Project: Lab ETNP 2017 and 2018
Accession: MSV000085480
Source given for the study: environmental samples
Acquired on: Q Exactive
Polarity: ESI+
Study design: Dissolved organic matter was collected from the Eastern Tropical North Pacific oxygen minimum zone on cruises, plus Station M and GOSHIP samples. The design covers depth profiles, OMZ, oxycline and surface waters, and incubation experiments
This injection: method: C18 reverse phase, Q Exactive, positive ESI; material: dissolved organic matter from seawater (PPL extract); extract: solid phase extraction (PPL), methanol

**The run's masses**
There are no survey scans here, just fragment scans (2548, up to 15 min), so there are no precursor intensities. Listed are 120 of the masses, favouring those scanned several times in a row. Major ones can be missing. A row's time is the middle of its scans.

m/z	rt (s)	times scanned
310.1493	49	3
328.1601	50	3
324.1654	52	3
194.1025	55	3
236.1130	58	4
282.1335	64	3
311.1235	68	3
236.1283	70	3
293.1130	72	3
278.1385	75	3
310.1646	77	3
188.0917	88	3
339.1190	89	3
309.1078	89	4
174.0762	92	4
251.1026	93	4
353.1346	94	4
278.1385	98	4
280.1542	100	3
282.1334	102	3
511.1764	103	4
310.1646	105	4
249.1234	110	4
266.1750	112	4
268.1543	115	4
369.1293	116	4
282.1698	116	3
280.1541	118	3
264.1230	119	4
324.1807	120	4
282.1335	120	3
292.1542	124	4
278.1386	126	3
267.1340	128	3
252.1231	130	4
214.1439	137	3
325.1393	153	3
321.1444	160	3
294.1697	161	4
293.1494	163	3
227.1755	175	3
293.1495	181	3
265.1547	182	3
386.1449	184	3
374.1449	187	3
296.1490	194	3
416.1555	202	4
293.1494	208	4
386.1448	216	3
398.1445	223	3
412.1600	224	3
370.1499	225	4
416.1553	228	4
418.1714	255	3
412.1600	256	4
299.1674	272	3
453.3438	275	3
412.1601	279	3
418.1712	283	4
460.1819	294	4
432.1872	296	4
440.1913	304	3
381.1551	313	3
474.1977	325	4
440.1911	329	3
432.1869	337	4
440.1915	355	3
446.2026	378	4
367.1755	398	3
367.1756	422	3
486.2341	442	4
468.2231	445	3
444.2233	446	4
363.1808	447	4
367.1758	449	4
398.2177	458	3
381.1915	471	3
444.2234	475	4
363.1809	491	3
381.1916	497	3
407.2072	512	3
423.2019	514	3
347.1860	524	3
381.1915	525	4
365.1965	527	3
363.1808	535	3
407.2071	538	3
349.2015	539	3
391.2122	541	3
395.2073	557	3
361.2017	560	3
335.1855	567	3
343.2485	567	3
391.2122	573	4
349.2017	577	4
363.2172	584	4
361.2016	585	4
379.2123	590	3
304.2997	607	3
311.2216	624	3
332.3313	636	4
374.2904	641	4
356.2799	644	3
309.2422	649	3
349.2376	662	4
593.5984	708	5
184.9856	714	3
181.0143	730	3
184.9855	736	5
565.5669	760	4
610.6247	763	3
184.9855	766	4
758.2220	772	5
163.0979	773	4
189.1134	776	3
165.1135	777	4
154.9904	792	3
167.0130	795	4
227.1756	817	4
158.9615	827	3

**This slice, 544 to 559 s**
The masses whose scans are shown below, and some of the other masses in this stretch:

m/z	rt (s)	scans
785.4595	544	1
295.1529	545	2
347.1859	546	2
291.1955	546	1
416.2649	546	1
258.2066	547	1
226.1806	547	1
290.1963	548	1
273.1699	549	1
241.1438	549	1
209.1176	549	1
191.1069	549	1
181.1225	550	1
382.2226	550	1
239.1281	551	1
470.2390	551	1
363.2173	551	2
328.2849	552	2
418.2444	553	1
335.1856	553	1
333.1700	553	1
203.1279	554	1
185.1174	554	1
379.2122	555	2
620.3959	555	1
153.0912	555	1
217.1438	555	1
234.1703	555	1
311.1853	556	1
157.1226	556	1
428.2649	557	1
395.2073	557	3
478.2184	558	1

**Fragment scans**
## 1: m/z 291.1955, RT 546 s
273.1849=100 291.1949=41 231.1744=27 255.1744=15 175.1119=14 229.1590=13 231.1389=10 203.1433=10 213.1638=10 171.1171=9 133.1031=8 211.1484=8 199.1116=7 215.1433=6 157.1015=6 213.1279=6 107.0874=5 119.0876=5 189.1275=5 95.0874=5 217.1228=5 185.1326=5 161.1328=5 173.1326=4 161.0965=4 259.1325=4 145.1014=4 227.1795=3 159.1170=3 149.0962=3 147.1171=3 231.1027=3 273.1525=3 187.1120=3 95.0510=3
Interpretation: Ion C18H27O3+, likely [M+H]+ of C18H26O3; structure open.
Peak assignments:
  m/z 291.1949 C18H27O3+ precursor
  m/z 273.1849 C18H25O2+ loss of H2O
  m/z 255.1744 C18H23O+ loss of 2 H2O
  m/z 231.1744 C16H23O+ loss of C2H4O2
  m/z 231.1389 C15H19O2+ loss of C3H8O
  m/z 229.1590 C16H21O+ loss of C2H6O2
  m/z 217.1228 C14H17O2+ loss of C4H10O
  m/z 215.1433 C15H19O+ loss of C3H8O2
  m/z 213.1638 C16H21+ loss of C2H6O3
  m/z 213.1279 C15H17O+
  m/z 211.1484 C16H19+
  m/z 203.1433 C14H19O+ loss of C4H8O2
  m/z 189.1275 C13H17O+
  m/z 185.1326 C14H17+
  m/z 175.1119 C12H15O+
  m/z 173.1326 C13H17+
  m/z 171.1171 C13H15+
  m/z 161.1328 C12H17+
  m/z 161.0965 C11H13O+
  m/z 157.1015 C12H13+

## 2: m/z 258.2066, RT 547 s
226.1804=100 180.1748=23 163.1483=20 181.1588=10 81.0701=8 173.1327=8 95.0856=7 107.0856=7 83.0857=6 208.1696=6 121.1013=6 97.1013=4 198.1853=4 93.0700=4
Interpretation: Ion C14H28NO3+, likely [M+H]+ of C14H27NO3; structure open. Class: Fatty Acyls.
Peak assignments:
  m/z 226.1804 C13H24NO2+ loss of CH4O
  m/z 208.1696 C13H22NO+
  m/z 181.1588 C12H21O+ loss of C2H7NO2
  m/z 180.1748 C12H22N+ loss of C2H6O3
  m/z 173.1327 C13H17+
  m/z 163.1483 C12H19+
  m/z 121.1013 C9H13+
  m/z 107.0856 C8H11+
  m/z 97.1013 C7H13+
  m/z 95.0856 C7H11+
  m/z 83.0857 C6H11+
  m/z 81.0701 C6H9+
Chance of each structure for C14H27NO3 [M+H]+:
  COC(=O)CCCCCCCCCCCC(N)=O (in silico): 9%
  14-amino-14-oxotetradecanoic acid, NC(=O)CCCCCCCCCCCCC(=O)O (in silico): 3%
  other: 88%

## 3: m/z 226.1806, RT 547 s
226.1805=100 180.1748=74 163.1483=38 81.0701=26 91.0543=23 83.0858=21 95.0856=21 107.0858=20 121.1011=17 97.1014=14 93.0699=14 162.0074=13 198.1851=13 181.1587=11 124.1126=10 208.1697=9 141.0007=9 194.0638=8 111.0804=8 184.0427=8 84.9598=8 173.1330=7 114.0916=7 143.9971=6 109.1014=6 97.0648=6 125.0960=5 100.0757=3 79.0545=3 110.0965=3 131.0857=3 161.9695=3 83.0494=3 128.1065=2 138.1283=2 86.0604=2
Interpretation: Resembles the [M+H-H2O]+ spectrum of Brassylic acid (O=C(O)CCCCCCCCCCCC(=O)O, m/z 227.1642); the precursor differs by +HN -O. Ion formula C13H24NO2+. Treat the relationship as a lead only.
Peak assignments:
  m/z 226.1805 C13H24NO2+ precursor
  m/z 208.1697 C13H22NO+ loss of H2O
  m/z 181.1587 C12H21O+ loss of CH3NO
  m/z 180.1748 C12H22N+ loss of CH2O2
  m/z 173.1330 C13H17+ loss of 2 H2O + NH3
  m/z 163.1483 C12H19+ loss of CH5NO2
  m/z 138.1283 C9H16N+ loss of C4H8O2
  m/z 131.0857 C10H11+
  m/z 128.1065 C7H14NO+ loss of C6H10O
  m/z 125.0960 C8H13O+
  m/z 124.1126 C8H14N+
  m/z 121.1011 C9H13+
  m/z 114.0916 C6H12NO+
  m/z 111.0804 C7H11O+
  m/z 110.0965 C7H12N+
  m/z 109.1014 C8H13+
  m/z 107.0858 C8H11+
  m/z 100.0757 C5H10NO+
  m/z 97.1014 C7H13+
  m/z 97.0648 C6H9O+
  m/z 95.0856 C7H11+
  m/z 93.0699 C7H9+
  m/z 91.0543 C7H7+
  m/z 83.0858 C6H11+
  m/z 83.0494 C5H7O+
  m/z 81.0701 C6H9+
  m/z 79.0545 C6H7+

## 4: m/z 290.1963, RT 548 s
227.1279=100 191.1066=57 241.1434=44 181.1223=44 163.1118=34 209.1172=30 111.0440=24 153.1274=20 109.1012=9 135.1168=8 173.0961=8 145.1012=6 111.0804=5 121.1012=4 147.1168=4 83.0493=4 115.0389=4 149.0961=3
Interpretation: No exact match. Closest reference: 4-Oxododecanedioic acid, O=C(O)CCCCCCCC(=O)CCC(=O)O ([M+NH4]+ 262.1649), shifted by +28.0313 (+C2H4). That gives C14H24O5 ([M+NH4]+). Treat the relationship as a lead only.
Peak assignments:
  m/z 227.1279 C12H19O4+
  m/z 209.1172 C12H17O3+
  m/z 191.1066 C12H15O2+
  m/z 181.1223 C11H17O2+
  m/z 173.0961 C12H13O+
  m/z 163.1118 C11H15O+
  m/z 153.1274 C10H17O+
  m/z 149.0961 C10H13O+
  m/z 147.1168 C11H15+
  m/z 145.1012 C11H13+
  m/z 135.1168 C10H15+
  m/z 121.1012 C9H13+
  m/z 111.0804 C7H11O+
  m/z 111.0440 C6H7O2+
  m/z 109.1012 C8H13+
  m/z 83.0493 C5H7O+

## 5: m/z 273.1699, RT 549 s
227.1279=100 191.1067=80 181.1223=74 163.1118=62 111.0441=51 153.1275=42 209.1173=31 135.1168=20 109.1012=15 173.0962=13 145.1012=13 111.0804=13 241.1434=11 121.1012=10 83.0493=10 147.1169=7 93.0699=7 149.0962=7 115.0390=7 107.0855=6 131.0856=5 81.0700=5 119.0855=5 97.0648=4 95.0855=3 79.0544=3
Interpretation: Appears at about the same time as scan 4, and together they fit one molecule, C14H24O5, as [M+NH4]+ there and [M+H]+ here. The ion is then C14H25O5+.
Peak assignments:
  m/z 241.1434 C13H21O4+ loss of CH4O
  m/z 227.1279 C12H19O4+ loss of C2H6O
  m/z 209.1173 C12H17O3+
  m/z 191.1067 C12H15O2+
  m/z 181.1223 C11H17O2+ loss of C3H8O3
  m/z 173.0962 C12H13O+
  m/z 163.1118 C11H15O+
  m/z 153.1275 C10H17O+
  m/z 149.0962 C10H13O+
  m/z 147.1169 C11H15+
  m/z 145.1012 C11H13+
  m/z 135.1168 C10H15+
  m/z 131.0856 C10H11+
  m/z 121.1012 C9H13+
  m/z 119.0855 C9H11+
  m/z 115.0390 C5H7O3+
  m/z 111.0804 C7H11O+
  m/z 111.0441 C6H7O2+
  m/z 109.1012 C8H13+
  m/z 107.0855 C8H11+
  m/z 97.0648 C6H9O+
  m/z 93.0699 C7H9+
  m/z 83.0493 C5H7O+
  m/z 81.0700 C6H9+

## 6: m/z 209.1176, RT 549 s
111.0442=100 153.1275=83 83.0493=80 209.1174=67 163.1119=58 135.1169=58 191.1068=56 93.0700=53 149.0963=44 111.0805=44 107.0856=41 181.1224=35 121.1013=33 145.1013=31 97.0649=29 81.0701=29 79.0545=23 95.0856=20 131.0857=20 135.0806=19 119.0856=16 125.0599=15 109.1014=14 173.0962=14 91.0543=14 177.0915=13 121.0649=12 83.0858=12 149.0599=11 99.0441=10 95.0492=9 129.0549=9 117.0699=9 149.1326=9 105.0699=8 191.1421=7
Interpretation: Ion formula C12H17O3+; adduct and structure open.
Peak assignments:
  m/z 209.1174 C12H17O3+ precursor
  m/z 191.1068 C12H15O2+ loss of H2O
  m/z 181.1224 C11H17O2+ loss of CO
  m/z 177.0915 C11H13O2+ loss of CH4O
  m/z 173.0962 C12H13O+ loss of 2 H2O
  m/z 163.1119 C11H15O+ loss of CH2O2
  m/z 153.1275 C10H17O+ loss of C2O2
  m/z 149.0963 C10H13O+ loss of C2H4O2
  m/z 149.0599 C9H9O2+ loss of C3H8O
  m/z 145.1013 C11H13+ loss of CH2O2 + H2O
  m/z 135.1169 C10H15+ loss of C2H2O3
  m/z 135.0806 C9H11O+ loss of C3H6O2
  m/z 131.0857 C10H11+ loss of C2H6O3
  m/z 129.0549 C6H9O3+ loss of C6H8
  m/z 125.0599 C7H9O2+ loss of C5H8O
  m/z 121.1013 C9H13+ loss of C3H4O3
  m/z 121.0649 C8H9O+ loss of C4H8O2
  m/z 119.0856 C9H11+ loss of C3H6O3
  m/z 117.0699 C9H9+ loss of C3H8O3
  m/z 111.0805 C7H11O+ loss of C5H6O2
  m/z 111.0442 C6H7O2+ loss of C6H10O
  m/z 109.1014 C8H13+
  m/z 107.0856 C8H11+
  m/z 105.0699 C8H9+
  m/z 99.0441 C5H7O2+
  m/z 97.0649 C6H9O+
  m/z 95.0856 C7H11+
  m/z 95.0492 C6H7O+
  m/z 93.0700 C7H9+
  m/z 91.0543 C7H7+
  m/z 83.0858 C6H11+
  m/z 83.0493 C5H7O+
  m/z 81.0701 C6H9+
  m/z 79.0545 C6H7+

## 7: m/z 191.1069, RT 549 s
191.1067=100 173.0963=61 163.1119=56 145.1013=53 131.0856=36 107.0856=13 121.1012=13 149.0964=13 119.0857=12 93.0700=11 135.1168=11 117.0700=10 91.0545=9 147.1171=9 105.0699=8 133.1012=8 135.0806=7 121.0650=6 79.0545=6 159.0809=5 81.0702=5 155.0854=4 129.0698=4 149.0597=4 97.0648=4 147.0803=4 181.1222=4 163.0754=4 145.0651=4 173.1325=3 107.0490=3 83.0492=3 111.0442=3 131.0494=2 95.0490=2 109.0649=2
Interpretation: Ion formula C12H15O2+; adduct and structure open.
Peak assignments:
  m/z 191.1067 C12H15O2+ precursor
  m/z 173.0963 C12H13O+ loss of H2O
  m/z 163.1119 C11H15O+ loss of CO
  m/z 163.0754 C10H11O2+ loss of C2H4
  m/z 159.0809 C11H11O+ loss of CH4O
  m/z 155.0854 C12H11+ loss of 2 H2O
  m/z 149.0964 C10H13O+ loss of C2H2O
  m/z 149.0597 C9H9O2+ loss of C3H6
  m/z 147.1171 C11H15+ loss of CO2
  m/z 147.0803 C10H11O+ loss of C2H4O
  m/z 145.1013 C11H13+ loss of CH2O2
  m/z 145.0651 C10H9O+ loss of C2H6O
  m/z 135.1168 C10H15+ loss of C2O2
  m/z 135.0806 C9H11O+ loss of C3H4O
  m/z 133.1012 C10H13+ loss of C2H2O2
  m/z 131.0856 C10H11+ loss of C2H4O2
  m/z 129.0698 C10H9+ loss of C2H6O2
  m/z 121.1012 C9H13+ loss of C3H2O2
  m/z 121.0650 C8H9O+ loss of C4H6O
  m/z 119.0857 C9H11+ loss of C3H4O2
  m/z 117.0700 C9H9+ loss of C3H6O2
  m/z 111.0442 C6H7O2+ loss of C6H8
  m/z 107.0856 C8H11+ loss of C4H4O2
  m/z 107.0490 C7H7O+ loss of C5H8O
  m/z 105.0699 C8H9+ loss of C4H6O2
  m/z 97.0648 C6H9O+ loss of C6H6O
  m/z 93.0700 C7H9+ loss of C5H6O2
  m/z 91.0545 C7H7+
  m/z 83.0492 C5H7O+
  m/z 81.0702 C6H9+
  m/z 79.0545 C6H7+

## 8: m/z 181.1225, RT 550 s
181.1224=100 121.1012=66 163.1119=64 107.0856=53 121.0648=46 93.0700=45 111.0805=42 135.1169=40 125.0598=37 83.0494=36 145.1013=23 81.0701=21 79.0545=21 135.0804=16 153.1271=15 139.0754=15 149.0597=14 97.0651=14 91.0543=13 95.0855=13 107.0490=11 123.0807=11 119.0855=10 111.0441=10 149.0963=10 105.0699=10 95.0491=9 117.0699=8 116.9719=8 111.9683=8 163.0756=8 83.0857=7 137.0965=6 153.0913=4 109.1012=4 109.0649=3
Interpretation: Ion formula C11H17O2+; adduct and structure open.
Peak assignments:
  m/z 181.1224 C11H17O2+ precursor
  m/z 163.1119 C11H15O+ loss of H2O
  m/z 153.1271 C10H17O+ loss of CO
  m/z 153.0913 C9H13O2+ loss of C2H4
  m/z 149.0963 C10H13O+ loss of CH4O
  m/z 145.1013 C11H13+ loss of 2 H2O
  m/z 139.0754 C8H11O2+ loss of C3H6
  m/z 137.0965 C9H13O+ loss of C2H4O
  m/z 135.1169 C10H15+ loss of CH2O2
  m/z 135.0804 C9H11O+ loss of C2H6O
  m/z 125.0598 C7H9O2+ loss of C4H8
  m/z 123.0807 C8H11O+ loss of C3H6O
  m/z 121.1012 C9H13+ loss of C2H4O2
  m/z 121.0648 C8H9O+ loss of C3H8O
  m/z 119.0855 C9H11+ loss of C2H6O2
  m/z 117.0699 C9H9+
  m/z 111.0805 C7H11O+ loss of C4H6O
  m/z 111.0441 C6H7O2+ loss of C5H10
  m/z 109.1012 C8H13+ loss of C3H4O2
  m/z 109.0649 C7H9O+ loss of C4H8O
  m/z 107.0856 C8H11+ loss of C3H6O2
  m/z 107.0490 C7H7O+ loss of C4H10O
  m/z 105.0699 C8H9+ loss of C3H8O2
  m/z 97.0651 C6H9O+ loss of C5H8O
  m/z 95.0855 C7H11+ loss of C4H6O2
  m/z 95.0491 C6H7O+ loss of C5H10O
  m/z 93.0700 C7H9+ loss of C4H8O2
  m/z 91.0543 C7H7+ loss of C4H10O2
  m/z 83.0857 C6H11+ loss of C5H6O2
  m/z 83.0494 C5H7O+ loss of C6H10O
  m/z 81.0701 C6H9+
  m/z 79.0545 C6H7+

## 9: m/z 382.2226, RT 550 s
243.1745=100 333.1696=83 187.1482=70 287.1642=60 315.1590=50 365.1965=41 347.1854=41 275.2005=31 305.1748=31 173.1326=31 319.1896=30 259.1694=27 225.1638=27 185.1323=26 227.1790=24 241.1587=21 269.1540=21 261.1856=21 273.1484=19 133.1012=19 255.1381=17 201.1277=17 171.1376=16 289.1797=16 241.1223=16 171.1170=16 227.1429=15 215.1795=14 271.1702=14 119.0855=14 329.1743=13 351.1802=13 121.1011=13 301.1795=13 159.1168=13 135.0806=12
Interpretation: Ion C20H32NO6+, likely [M+NH4]+ of C20H28O6; structure open.
Peak assignments:
  m/z 365.1965 C20H29O6+ loss of NH3
  m/z 351.1802 C19H27O6+ loss of CH5N
  m/z 347.1854 C20H27O5+ loss of H2O + NH3
  m/z 333.1696 C19H25O5+
  m/z 329.1743 C20H25O4+ loss of 2 H2O + NH3
  m/z 319.1896 C19H27O4+ loss of CH5NO2
  m/z 315.1590 C19H23O4+
  m/z 305.1748 C18H25O4+ loss of C2H7NO2
  m/z 301.1795 C19H25O3+
  m/z 289.1797 C18H25O3+ loss of C2H7NO3
  m/z 287.1642 C18H23O3+
  m/z 275.2005 C18H27O2+
  m/z 273.1484 C17H21O3+
  m/z 271.1702 C18H23O2+
  m/z 269.1540 C18H21O2+
  m/z 261.1856 C17H25O2+
  m/z 259.1694 C17H23O2+
  m/z 255.1381 C17H19O2+
  m/z 243.1745 C17H23O+
  m/z 241.1587 C17H21O+
  m/z 227.1790 C17H23+
  m/z 225.1638 C17H21+
  m/z 215.1795 C16H23+
  m/z 201.1277 C14H17O+
  m/z 187.1482 C14H19+
  m/z 185.1323 C14H17+
  m/z 173.1326 C13H17+
  m/z 171.1376 C10H19O2+
  m/z 171.1170 C13H15+
  m/z 159.1168 C12H15+
  m/z 135.0806 C9H11O+
  m/z 133.1012 C10H13+
  m/z 121.1011 C9H13+
  m/z 119.0855 C9H11+

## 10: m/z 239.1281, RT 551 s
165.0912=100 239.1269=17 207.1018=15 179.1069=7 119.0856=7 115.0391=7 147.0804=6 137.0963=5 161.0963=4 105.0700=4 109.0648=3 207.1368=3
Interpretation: Ion C13H19O4+, likely [M+H]+ of C13H18O4; structure open.
Peak assignments:
  m/z 239.1269 C13H19O4+ precursor
  m/z 207.1018 C12H15O3+ loss of CH4O
  m/z 179.1069 C11H15O2+ loss of C2H4O2
  m/z 165.0912 C10H13O2+ loss of C3H6O2
  m/z 161.0963 C11H13O+ loss of C2H6O3
  m/z 147.0804 C10H11O+ loss of C3H8O3
  m/z 137.0963 C9H13O+
  m/z 119.0856 C9H11+
  m/z 115.0391 C5H7O3+

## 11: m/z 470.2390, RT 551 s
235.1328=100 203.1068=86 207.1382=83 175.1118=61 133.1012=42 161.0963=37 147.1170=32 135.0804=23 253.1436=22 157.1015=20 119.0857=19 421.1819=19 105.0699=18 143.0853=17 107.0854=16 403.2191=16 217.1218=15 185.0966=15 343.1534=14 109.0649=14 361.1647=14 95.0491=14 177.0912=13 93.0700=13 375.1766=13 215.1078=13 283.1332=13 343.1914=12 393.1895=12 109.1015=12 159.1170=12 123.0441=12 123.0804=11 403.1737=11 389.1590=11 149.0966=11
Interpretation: Ion C23H36NO9+, likely [M+NH4]+ of C23H32O9; structure open.
Peak assignments:
  m/z 403.2191 C19H33NO8+•
  m/z 393.1895 C21H29O7+ loss of C2H7NO2
  m/z 389.1590 C21H25O7+
  m/z 361.1647 C20H25O6+
  m/z 343.1914 C21H27O4+
  m/z 343.1534 C20H23O5+
  m/z 253.1436 C14H21O4+
  m/z 235.1328 C14H19O3+
  m/z 217.1218 C14H17O2+
  m/z 207.1382 C13H19O2+
  m/z 203.1068 C13H15O2+
  m/z 185.0966 C13H13O+
  m/z 177.0912 C11H13O2+
  m/z 175.1118 C12H15O+
  m/z 161.0963 C11H13O+
  m/z 159.1170 C12H15+
  m/z 157.1015 C12H13+
  m/z 149.0966 C10H13O+
  m/z 147.1170 C11H15+
  m/z 143.0853 C11H11+
  m/z 135.0804 C9H11O+
  m/z 133.1012 C10H13+
  m/z 123.0804 C8H11O+
  m/z 123.0441 C7H7O2+
  m/z 119.0857 C9H11+
  m/z 109.1015 C8H13+
  m/z 109.0649 C7H9O+
  m/z 107.0854 C8H11+
  m/z 105.0699 C8H9+
  m/z 95.0491 C6H7O+
  m/z 93.0700 C7H9+

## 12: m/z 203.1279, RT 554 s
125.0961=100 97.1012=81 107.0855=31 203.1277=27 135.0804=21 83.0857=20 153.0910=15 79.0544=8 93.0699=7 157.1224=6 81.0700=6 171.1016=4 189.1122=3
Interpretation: Ion formula C10H19O4+; adduct and structure open. May be an in-source fragment.
Peak assignments:
  m/z 203.1277 C10H19O4+ precursor
  m/z 171.1016 C9H15O3+ loss of CH4O
  m/z 157.1224 C9H17O2+ loss of CH2O2
  m/z 153.0910 C9H13O2+
  m/z 135.0804 C9H11O+
  m/z 125.0961 C8H13O+ loss of C2H6O3
  m/z 107.0855 C8H11+
  m/z 97.1012 C7H13+
  m/z 93.0699 C7H9+
  m/z 83.0857 C6H11+
  m/z 81.0700 C6H9+
  m/z 79.0544 C6H7+

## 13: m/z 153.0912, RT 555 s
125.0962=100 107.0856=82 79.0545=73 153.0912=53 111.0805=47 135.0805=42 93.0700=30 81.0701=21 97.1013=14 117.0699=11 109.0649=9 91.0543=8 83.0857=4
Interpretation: Ion formula C9H13O2+; adduct and structure open. May be an in-source fragment.
Peak assignments:
  m/z 153.0912 C9H13O2+ precursor
  m/z 135.0805 C9H11O+ loss of H2O
  m/z 125.0962 C8H13O+ loss of CO
  m/z 117.0699 C9H9+ loss of 2 H2O
  m/z 111.0805 C7H11O+ loss of C2H2O
  m/z 109.0649 C7H9O+ loss of C2H4O
  m/z 107.0856 C8H11+ loss of CH2O2
  m/z 97.1013 C7H13+ loss of C2O2
  m/z 93.0700 C7H9+ loss of C2H4O2
  m/z 91.0543 C7H7+ loss of C2H6O2
  m/z 83.0857 C6H11+ loss of C3H2O2
  m/z 81.0701 C6H9+ loss of C3H4O2
  m/z 79.0545 C6H7+ loss of C3H6O2

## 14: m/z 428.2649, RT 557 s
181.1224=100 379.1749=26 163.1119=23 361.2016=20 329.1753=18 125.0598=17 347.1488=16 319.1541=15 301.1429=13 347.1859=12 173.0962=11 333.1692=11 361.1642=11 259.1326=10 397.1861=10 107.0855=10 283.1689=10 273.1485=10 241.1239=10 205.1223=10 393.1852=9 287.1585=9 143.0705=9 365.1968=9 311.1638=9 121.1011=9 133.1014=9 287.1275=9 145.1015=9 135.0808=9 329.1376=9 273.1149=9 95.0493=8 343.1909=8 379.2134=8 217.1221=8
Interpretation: Ion C22H38NO7+, likely [M+NH4]+ of C22H34O7; structure open.
Peak assignments:
  m/z 365.1968 C20H29O6+
  m/z 361.2016 C21H29O5+
  m/z 347.1859 C20H27O5+
  m/z 343.1909 C21H27O4+
  m/z 333.1692 C19H25O5+
  m/z 329.1753 C20H25O4+
  m/z 311.1638 C20H23O3+
  m/z 283.1689 C19H23O2+
  m/z 217.1221 C14H17O2+
  m/z 205.1223 C13H17O2+
  m/z 181.1224 C11H17O2+
  m/z 173.0962 C12H13O+
  m/z 163.1119 C11H15O+
  m/z 145.1015 C11H13+
  m/z 143.0705 C7H11O3+
  m/z 135.0808 C9H11O+
  m/z 133.1014 C10H13+
  m/z 125.0598 C7H9O2+
  m/z 121.1011 C9H13+
  m/z 107.0855 C8H11+
  m/z 95.0493 C6H7O+

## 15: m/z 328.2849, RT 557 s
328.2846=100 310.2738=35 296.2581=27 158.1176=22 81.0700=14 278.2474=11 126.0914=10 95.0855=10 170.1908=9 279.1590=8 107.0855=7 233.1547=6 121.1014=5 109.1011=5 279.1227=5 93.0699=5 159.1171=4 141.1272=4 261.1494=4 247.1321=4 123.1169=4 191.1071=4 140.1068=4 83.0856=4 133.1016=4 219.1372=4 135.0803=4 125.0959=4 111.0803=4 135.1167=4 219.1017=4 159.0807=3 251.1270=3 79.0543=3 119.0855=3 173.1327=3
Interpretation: Ion formula C19H38NO3+; adduct and structure open.
Peak assignments:
  m/z 328.2846 C19H38NO3+ precursor
  m/z 310.2738 C19H36NO2+ loss of H2O
  m/z 296.2581 C18H34NO2+ loss of CH4O
  m/z 278.2474 C18H32NO+
  m/z 173.1327 C13H17+
  m/z 170.1908 C11H24N+
  m/z 159.1171 C12H15+
  m/z 158.1176 C8H16NO2+
  m/z 141.1272 C9H17O+
  m/z 140.1068 C8H14NO+
  m/z 135.1167 C10H15+
  m/z 135.0803 C9H11O+
  m/z 133.1016 C10H13+
  m/z 126.0914 C7H12NO+
  m/z 125.0959 C8H13O+
  m/z 123.1169 C9H15+
  m/z 121.1014 C9H13+
  m/z 119.0855 C9H11+
  m/z 111.0803 C7H11O+
  m/z 109.1011 C8H13+
  m/z 107.0855 C8H11+
  m/z 95.0855 C7H11+
  m/z 93.0699 C7H9+
  m/z 83.0856 C6H11+
  m/z 81.0700 C6H9+
  m/z 79.0543 C6H7+

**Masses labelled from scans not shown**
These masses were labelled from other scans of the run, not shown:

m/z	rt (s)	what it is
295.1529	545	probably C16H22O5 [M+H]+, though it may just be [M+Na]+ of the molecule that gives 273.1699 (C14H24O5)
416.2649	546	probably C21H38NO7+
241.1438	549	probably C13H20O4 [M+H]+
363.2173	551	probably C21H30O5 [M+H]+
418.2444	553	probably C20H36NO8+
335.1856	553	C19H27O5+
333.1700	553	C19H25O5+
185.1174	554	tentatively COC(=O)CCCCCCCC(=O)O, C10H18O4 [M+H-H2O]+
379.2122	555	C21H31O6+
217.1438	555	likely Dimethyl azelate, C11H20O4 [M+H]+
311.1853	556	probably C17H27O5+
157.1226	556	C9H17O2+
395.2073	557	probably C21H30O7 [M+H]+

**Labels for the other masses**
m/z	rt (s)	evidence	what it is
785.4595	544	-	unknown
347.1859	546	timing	probably [M+H-H2O]+ of the molecule that gives 382.2226 (C20H28O6)
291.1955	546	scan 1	probably C18H26O3 [M+H]+
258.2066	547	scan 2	probably C14H27NO3 [M+H]+
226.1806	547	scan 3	C13H24NO2+
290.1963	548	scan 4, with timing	probably [M+NH4]+ of the molecule that gives 273.1699 (C14H24O5)
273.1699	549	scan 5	probably C14H24O5 [M+H]+
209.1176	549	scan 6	C12H17O3+
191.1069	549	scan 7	C12H15O2+
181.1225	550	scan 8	C11H17O2+
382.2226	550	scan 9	probably C20H28O6 [M+NH4]+
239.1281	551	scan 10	probably C13H18O4 [M+H]+
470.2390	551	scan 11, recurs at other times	probably C23H32O9 [M+NH4]+ (perhaps background, or a peak's tail)
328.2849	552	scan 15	C19H38NO3+
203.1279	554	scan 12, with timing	probably [M+H]+ of the molecule that gives 185.1174 (tentatively COC(=O)CCCCCCCC(=O)O)
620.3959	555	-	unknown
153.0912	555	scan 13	C9H13O2+
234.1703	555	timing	probably [M+NH4]+ of the molecule that gives 217.1438 (likely Dimethyl azelate)
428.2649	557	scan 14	probably C22H34O7 [M+NH4]+
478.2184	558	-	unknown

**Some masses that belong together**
- At 549 s, 2 masses probably come from one molecule, C14H24O5: 273.1699 [M+H]+ and 290.1963 [M+NH4]+.
- At 550 s, 2 masses probably come from one molecule, C20H28O6: 382.2226 [M+NH4]+ and 347.1859 [M+H-H2O]+.
- At 554 s, 2 masses probably come from one molecule, tentatively COC(=O)CCCCCCCC(=O)O (C10H18O4): 185.1174 [M+H-H2O]+ and 203.1279 [M+H]+.
- At 555 s, 2 masses probably come from one molecule, likely Dimethyl azelate (C11H20O4): 217.1438 [M+H]+ and 234.1703 [M+NH4]+.